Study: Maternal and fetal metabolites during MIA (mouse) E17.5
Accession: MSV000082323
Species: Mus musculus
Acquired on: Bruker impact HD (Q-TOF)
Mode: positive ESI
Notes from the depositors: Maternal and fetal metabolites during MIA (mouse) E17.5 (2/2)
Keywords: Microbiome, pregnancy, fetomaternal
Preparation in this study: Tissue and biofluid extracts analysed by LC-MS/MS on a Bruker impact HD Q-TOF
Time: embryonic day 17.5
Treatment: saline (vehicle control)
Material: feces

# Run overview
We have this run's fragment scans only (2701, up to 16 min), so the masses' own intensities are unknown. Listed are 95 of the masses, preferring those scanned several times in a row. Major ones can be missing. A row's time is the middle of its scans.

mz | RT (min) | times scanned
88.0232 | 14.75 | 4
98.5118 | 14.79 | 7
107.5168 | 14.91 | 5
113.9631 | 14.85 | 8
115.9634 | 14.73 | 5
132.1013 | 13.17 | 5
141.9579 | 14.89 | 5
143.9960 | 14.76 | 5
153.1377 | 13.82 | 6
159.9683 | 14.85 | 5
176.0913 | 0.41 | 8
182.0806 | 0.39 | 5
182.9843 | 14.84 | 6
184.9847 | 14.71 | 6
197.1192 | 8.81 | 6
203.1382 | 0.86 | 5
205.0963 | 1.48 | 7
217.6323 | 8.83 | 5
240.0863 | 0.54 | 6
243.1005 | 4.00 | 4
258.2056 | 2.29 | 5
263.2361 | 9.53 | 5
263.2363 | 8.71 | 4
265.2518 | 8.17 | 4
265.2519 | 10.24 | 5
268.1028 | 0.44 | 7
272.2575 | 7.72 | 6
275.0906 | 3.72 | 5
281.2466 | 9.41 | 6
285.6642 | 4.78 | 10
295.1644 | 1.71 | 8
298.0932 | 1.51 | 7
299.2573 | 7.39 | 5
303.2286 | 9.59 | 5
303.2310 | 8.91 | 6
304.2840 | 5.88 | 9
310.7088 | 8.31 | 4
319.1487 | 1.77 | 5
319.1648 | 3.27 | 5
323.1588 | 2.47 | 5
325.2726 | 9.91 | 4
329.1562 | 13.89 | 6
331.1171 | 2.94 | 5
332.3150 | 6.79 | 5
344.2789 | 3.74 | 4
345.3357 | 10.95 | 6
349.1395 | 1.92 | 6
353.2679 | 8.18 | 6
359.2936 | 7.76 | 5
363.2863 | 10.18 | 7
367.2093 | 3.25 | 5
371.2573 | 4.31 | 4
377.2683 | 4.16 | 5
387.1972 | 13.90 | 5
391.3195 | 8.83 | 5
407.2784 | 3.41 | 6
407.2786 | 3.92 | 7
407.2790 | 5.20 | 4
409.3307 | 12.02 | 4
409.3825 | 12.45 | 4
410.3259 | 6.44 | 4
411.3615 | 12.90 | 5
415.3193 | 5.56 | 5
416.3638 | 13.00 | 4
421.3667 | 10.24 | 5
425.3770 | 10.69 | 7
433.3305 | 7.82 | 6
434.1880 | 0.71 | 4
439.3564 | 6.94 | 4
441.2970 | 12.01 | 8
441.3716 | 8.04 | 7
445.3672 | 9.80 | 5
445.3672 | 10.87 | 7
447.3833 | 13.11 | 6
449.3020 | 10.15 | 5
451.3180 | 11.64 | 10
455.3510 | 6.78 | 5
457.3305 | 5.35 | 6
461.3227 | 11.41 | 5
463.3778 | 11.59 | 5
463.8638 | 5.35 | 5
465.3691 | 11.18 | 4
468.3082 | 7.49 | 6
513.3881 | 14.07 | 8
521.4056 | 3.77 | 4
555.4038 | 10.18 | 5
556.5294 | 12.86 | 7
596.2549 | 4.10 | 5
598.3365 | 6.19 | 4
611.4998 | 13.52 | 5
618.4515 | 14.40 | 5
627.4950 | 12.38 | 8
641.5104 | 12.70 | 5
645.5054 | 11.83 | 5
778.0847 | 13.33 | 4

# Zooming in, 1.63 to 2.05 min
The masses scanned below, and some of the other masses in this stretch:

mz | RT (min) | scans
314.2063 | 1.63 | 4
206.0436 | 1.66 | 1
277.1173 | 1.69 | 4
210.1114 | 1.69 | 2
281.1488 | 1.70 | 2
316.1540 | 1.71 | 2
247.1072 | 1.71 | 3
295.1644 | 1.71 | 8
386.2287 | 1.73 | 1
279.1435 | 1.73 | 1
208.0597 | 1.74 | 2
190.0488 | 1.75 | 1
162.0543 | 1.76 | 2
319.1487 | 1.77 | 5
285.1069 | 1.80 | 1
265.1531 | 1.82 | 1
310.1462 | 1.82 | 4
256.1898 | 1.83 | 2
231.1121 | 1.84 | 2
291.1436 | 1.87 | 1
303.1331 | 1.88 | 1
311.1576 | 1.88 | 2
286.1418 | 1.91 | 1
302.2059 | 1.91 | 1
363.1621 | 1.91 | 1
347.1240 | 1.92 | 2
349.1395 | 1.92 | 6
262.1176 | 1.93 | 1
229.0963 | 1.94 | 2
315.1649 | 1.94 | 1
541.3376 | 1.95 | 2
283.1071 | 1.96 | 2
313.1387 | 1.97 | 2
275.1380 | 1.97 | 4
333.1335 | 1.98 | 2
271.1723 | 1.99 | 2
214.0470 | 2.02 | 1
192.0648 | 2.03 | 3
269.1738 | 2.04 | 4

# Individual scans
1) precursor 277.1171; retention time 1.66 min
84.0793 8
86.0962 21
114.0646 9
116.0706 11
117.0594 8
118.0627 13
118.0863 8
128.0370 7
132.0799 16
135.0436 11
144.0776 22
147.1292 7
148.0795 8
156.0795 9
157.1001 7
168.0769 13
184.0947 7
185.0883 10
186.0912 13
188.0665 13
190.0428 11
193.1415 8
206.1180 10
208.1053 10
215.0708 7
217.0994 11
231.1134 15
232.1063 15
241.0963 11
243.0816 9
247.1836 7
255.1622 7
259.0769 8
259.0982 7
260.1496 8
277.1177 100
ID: Ion formula probably C14H17N2O4+. Estimated probability 0.79.
Assigned peaks:
84.0793 C5H10N+
86.0962 C5H12N+
116.0706 C5H10NO2+
118.0863 C5H12NO2+
132.0799 C9H10N+
135.0436 C8H7O2+
156.0795 C11H10N+
157.1001 C12H13+
168.0769 C9H12O3+•
184.0947 C9H14NO3+ (C5H3NO lost)
186.0912 C12H12NO+ (C2H5NO3 lost)
206.1180 C12H16NO2+ (C2HNO2 lost)
215.0708 C13H11O3+ (CH6N2O lost)
231.1134 C13H15N2O2+ (CH2O2 lost)
241.0963 C14H13N2O2+ (2 H2O lost)
277.1177 precursor

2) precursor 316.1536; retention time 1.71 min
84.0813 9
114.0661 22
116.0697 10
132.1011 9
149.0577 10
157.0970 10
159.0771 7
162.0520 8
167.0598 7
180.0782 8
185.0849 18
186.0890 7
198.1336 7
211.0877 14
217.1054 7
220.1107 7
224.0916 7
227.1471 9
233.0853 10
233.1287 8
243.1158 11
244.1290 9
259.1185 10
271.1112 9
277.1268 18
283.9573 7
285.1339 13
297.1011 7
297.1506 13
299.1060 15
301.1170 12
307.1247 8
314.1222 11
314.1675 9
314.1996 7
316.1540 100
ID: Ion formula C18H22NO4+; adduct and structure open.

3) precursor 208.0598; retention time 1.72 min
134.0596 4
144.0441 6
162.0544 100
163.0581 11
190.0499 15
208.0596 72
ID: Ion formula C10H10NO4+; adduct and structure open. Estimated probability 1.00.
Assigned peaks:
134.0596 C8H8NO+ (C2H2O3 lost)
144.0441 C9H6NO+ (CH2O2 + H2O lost)
162.0544 C9H8NO2+ (CH2O2 lost)
190.0499 C10H8NO3+ (H2O lost)
208.0596 precursor

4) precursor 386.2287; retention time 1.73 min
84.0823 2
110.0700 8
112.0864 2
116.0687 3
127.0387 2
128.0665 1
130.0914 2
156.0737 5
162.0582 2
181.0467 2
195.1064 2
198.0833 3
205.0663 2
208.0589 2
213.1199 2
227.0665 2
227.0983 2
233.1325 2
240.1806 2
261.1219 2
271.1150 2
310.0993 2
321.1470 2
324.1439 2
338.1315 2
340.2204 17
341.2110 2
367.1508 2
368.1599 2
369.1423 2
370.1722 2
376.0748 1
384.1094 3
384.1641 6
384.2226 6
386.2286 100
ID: Ion formula probably C18H32N3O6+.

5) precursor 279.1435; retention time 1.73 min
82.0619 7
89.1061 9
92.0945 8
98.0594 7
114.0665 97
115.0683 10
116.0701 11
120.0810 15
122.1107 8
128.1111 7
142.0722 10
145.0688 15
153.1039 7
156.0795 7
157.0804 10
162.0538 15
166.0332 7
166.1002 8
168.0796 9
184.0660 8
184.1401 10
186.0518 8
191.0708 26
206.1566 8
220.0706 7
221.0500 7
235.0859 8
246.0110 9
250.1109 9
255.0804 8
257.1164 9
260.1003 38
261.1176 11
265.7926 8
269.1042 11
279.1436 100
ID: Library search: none. No formula scored well. Fragments with one fitting formula: 120.0810 C8H10N+, 116.0701 C5H10NO2+, 89.1061 C4H13N2+. Possible markers: 120.0810 (phenylalanine immonium).

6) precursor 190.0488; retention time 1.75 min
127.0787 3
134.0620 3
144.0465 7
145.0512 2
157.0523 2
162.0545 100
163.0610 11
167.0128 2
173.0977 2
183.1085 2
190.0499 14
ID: Likely Kynurenic acid, O=C(O)c1cc(=O)c2ccccc2[nH]1 (C10H7NO3, [M+H]+). A better scan would help confirm this. Estimated probability 0.70.
Assigned peaks:
162.0545 C9H8NO2+ (CO lost)
190.0499 precursor
Structure candidates for C10H7NO3 [M+H]+, most likely first:
Kynurenic acid, O=C(O)c1cc(=O)c2ccccc2[nH]1 (0.70)
8-hydroxy-2-quinolinecarboxylic acid, O=C(O)c1ccc2cccc(O)c2n1 (0.04)
something else (0.26)

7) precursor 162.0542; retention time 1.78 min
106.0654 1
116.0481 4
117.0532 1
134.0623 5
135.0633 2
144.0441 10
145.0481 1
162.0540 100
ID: Ion formula C9H8NO2+; adduct and structure open. Estimated probability 1.00. Likely class: Quinolines and derivatives. May be an in-source fragment.
Assigned peaks:
106.0654 C7H8N+ (C2O2 lost)
116.0481 C8H6N+ (CH2O2 lost)
144.0441 C9H6NO+ (H2O lost)
162.0540 precursor

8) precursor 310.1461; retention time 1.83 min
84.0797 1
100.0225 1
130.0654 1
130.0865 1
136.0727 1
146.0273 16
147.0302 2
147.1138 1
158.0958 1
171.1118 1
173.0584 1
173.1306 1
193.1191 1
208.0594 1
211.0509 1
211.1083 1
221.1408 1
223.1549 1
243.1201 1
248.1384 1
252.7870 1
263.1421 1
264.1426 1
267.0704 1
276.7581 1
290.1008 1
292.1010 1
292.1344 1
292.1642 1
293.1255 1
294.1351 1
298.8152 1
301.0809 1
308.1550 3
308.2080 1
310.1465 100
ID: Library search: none. No formula scored well. Fragments with one fitting formula: 130.0865 C6H12NO2+, 84.0797 C5H10N+.

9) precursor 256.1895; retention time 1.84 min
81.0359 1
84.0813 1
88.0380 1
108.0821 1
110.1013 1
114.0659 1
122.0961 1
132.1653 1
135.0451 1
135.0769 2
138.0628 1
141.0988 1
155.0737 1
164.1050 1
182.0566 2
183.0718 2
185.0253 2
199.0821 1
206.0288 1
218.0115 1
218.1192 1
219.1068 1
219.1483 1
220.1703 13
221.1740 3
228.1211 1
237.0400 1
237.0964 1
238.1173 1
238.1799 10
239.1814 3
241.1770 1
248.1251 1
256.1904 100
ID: C14H26NO3+; most likely C14H25NO3 as [M+H]+. No structure assigned.

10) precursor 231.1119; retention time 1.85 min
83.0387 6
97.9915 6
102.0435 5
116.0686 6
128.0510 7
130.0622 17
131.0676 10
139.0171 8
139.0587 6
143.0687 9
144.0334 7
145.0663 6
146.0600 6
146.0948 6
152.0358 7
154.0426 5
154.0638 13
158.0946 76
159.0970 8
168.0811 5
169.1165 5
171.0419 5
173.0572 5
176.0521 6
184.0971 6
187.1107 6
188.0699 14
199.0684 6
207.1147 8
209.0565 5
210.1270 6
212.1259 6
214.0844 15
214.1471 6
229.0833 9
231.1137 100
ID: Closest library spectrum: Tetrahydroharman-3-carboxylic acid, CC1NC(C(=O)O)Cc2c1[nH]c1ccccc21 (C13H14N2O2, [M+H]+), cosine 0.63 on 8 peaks; too weak to name it. Candidate ion formulas, none certain: C13H15N2O2+ 0.97. The first would be C13H14N2O2 as [M+H]+. Assuming C13H15N2O2+: fragment formulas: 214.0844 C13H12NO2+, 188.0699 C11H10NO2+, 168.0811 C12H10N+, 158.0946 C11H12N+, 154.0638 C11H8N+, 146.0948 C10H12N+, 146.0600 C9H8NO+. Mass differences fit NH3 to 214.0844.

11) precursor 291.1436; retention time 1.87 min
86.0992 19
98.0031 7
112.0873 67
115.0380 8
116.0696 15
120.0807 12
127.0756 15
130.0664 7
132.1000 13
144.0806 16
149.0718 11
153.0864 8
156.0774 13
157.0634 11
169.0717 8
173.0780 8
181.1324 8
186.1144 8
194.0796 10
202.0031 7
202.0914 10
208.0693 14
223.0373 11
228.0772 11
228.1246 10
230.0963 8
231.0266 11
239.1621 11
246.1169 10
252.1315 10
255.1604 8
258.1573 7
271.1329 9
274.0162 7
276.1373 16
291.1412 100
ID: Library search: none. Candidate ion formulas, none certain: C14H19N4O3+ 0.10. Fragments with one fitting formula: 144.0806 C10H10N+, 127.0756 C7H11O2+, 120.0807 C8H10N+, 116.0696 C5H10NO2+, 115.0380 C5H7O3+. Possible markers: 120.0807 (phenylalanine immonium).

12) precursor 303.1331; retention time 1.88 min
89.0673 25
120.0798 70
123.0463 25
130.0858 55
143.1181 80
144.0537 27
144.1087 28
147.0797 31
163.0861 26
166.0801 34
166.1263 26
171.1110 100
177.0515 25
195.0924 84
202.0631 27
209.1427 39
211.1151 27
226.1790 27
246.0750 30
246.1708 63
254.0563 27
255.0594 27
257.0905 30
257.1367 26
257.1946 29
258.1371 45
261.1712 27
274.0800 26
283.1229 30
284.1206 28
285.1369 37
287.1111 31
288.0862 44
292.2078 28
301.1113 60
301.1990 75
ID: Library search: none. No formula scored well. Mass differences fit C2H6O to 257.0905. Fragments with one fitting formula: 143.1181 C7H15N2O+, 120.0798 C8H10N+. Possible markers: 120.0798 (phenylalanine immonium).

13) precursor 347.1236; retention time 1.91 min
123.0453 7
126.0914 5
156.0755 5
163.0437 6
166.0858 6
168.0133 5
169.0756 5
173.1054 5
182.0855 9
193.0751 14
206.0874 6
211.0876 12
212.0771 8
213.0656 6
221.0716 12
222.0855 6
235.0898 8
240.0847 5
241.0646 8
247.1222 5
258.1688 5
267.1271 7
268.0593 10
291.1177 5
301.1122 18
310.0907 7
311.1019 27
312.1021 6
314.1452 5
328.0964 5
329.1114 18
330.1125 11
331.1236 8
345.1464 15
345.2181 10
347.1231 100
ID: C17H19N2O6+; most likely C17H18N2O6 as [M+H]+. No structure assigned.

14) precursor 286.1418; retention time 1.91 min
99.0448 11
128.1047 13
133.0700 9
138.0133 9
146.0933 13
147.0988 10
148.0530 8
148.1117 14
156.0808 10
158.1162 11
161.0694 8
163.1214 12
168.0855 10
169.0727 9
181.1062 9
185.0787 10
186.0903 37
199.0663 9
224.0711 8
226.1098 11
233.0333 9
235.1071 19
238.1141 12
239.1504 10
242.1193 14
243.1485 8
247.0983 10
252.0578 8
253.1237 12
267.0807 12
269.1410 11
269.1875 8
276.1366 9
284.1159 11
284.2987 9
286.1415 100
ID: Ion formula probably C17H20NO3+. A better scan would help confirm this.

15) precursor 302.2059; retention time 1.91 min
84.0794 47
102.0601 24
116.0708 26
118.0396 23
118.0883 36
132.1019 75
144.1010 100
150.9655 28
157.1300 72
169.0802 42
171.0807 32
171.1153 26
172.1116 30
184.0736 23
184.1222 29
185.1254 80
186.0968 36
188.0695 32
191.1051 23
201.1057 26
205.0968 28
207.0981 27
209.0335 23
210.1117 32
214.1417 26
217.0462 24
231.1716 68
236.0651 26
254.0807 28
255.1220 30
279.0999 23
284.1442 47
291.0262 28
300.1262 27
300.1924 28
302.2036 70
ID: Ion formula C14H28N3O4+; adduct and structure open. A better scan would help confirm this.

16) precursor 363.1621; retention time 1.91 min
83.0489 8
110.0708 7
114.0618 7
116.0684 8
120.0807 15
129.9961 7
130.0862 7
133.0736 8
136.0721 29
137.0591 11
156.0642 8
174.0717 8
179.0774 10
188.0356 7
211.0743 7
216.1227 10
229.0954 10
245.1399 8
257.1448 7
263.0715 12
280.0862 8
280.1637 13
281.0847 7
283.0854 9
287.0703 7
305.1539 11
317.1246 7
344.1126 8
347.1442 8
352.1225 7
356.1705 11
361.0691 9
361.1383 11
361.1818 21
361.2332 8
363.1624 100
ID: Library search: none. No formula scored well. Fragments with one fitting formula: 130.0862 C6H12NO2+, 120.0807 C8H10N+. Possible markers: 120.0807 (phenylalanine immonium).

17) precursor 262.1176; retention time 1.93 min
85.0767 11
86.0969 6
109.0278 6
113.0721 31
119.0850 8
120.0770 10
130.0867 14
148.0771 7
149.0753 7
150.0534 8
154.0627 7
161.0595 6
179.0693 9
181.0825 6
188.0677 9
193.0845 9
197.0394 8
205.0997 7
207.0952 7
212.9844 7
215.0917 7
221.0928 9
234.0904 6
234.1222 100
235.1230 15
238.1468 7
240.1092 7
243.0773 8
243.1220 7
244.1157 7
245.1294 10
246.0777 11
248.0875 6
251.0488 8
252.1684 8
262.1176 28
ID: Tentatively Imazapyr, CC(C)C1(C)NC(c2ncccc2C(=O)O)=NC1=O (C13H15N3O3, [M+H]+). Estimated probability 0.61.
Assigned peaks:
85.0767 C4H9N2+
86.0969 C5H12N+
109.0278 C6H5O2+
119.0850 C9H11+
120.0770 C3H10N3O2+
130.0867 C6H12NO2+
150.0534 C8H8NO2+
161.0595 C10H9O2+
179.0693 C10H11O3+ (C3H5N3 lost)
193.0845 C11H13O3+ (C2H3N3 lost)
234.1222 C12H16N3O2+ (CO lost)
262.1176 precursor
Structure candidates for C13H15N3O3 [M+H]+, most likely first:
Imazapyr, CC(C)C1(C)NC(c2ncccc2C(=O)O)=NC1=O (0.61)
something else (0.39)

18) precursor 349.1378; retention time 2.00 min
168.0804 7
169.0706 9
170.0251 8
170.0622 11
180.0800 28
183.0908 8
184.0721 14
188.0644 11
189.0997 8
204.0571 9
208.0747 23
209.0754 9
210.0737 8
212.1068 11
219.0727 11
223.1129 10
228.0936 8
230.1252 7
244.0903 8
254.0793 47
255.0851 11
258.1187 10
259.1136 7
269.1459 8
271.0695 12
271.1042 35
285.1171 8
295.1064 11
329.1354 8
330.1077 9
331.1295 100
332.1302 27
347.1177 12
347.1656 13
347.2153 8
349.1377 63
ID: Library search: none. Candidate ion formulas, none certain: C17H21N2O6+ 0.66. The first would be C17H20N2O6 as [M+H]+. Assuming C17H21N2O6+: fragments: 331.1295 C17H19N2O5+, 295.1064 C17H15N2O3+, 271.0695 C14H11N2O4+, 254.0793 C15H12NO3+, 212.1068 C14H14NO+, 210.0737 C10H12NO4+, 208.0747 C14H10NO+, 183.0908 C12H11N2+, 180.0800 C13H10N+, 169.0706 C5H13O6+, 168.0804 C12H10N+. Mass differences fit 3 H2O to 295.1064.

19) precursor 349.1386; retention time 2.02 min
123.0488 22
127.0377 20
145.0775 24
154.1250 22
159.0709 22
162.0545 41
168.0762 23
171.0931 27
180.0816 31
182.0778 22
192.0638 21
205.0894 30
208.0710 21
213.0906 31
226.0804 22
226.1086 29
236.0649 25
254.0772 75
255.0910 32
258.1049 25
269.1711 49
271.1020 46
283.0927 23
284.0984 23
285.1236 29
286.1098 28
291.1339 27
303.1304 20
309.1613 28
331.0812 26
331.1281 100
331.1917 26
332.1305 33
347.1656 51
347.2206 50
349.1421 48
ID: Ion formula probably C17H21N2O6+. Estimated probability 0.60.
Assigned peaks:
127.0377 C6H7O3+
162.0545 C9H8NO2+
168.0762 C9H12O3+•
192.0638 C10H10NO3+
208.0710 C11H12O4+•
213.0906 C14H13O2+
226.1086 C14H14N2O+•
254.0772 C12H14O6+•
271.1020 C12H17NO6+•
283.0927 C12H15N2O6+ (C5H6 lost)
284.0984 C12H16N2O6+•
285.1236 C16H17N2O3+ (CH2O2 + H2O lost)
291.1339 C15H19N2O4+ (C2H2O2 lost)
303.1304 C16H19N2O4+ (CH2O2 lost)
331.1281 C17H19N2O5+ (H2O lost)

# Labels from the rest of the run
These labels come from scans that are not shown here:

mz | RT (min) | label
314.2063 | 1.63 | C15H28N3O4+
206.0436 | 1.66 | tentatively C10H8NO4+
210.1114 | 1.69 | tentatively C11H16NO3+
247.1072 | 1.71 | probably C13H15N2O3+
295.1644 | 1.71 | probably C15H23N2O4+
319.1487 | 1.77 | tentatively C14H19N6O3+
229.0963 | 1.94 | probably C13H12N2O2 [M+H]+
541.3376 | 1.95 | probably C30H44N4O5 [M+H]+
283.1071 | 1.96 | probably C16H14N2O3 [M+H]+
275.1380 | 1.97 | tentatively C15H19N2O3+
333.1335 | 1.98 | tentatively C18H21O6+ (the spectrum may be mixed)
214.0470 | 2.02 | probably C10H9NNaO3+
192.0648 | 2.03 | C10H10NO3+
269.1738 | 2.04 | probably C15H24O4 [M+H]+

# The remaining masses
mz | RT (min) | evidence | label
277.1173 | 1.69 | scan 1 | tentatively C14H17N2O4+
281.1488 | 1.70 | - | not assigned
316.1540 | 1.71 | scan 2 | probably C18H22NO4+
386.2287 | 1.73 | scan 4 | tentatively C18H32N3O6+
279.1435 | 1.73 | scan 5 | not assigned
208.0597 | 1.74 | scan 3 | C10H10NO4+
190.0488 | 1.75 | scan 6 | likely Kynurenic acid, C10H7NO3 [M+H]+
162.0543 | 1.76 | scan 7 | C9H8NO2+
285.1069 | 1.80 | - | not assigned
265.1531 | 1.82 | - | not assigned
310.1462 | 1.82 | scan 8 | not assigned
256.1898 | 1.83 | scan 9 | probably C14H25NO3 [M+H]+
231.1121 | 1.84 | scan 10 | not assigned
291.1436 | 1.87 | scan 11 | not assigned
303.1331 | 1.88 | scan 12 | not assigned
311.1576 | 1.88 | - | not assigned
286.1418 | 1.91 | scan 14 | tentatively C17H20NO3+
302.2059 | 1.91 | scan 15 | probably C14H28N3O4+
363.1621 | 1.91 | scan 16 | not assigned
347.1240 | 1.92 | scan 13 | probably C17H18N2O6 [M+H]+
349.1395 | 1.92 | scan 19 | tentatively C17H21N2O6+
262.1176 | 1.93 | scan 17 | tentatively Imazapyr, C13H15N3O3 [M+H]+
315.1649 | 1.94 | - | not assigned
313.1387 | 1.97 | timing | probably [M+2Na-H]+ of the molecule that gives 269.1738 (C15H24O4)
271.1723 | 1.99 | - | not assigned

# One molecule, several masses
- At 2.04 min, 2 masses probably come from one molecule, C15H24O4: 269.1738 [M+H]+ and 313.1387 [M+2Na-H]+.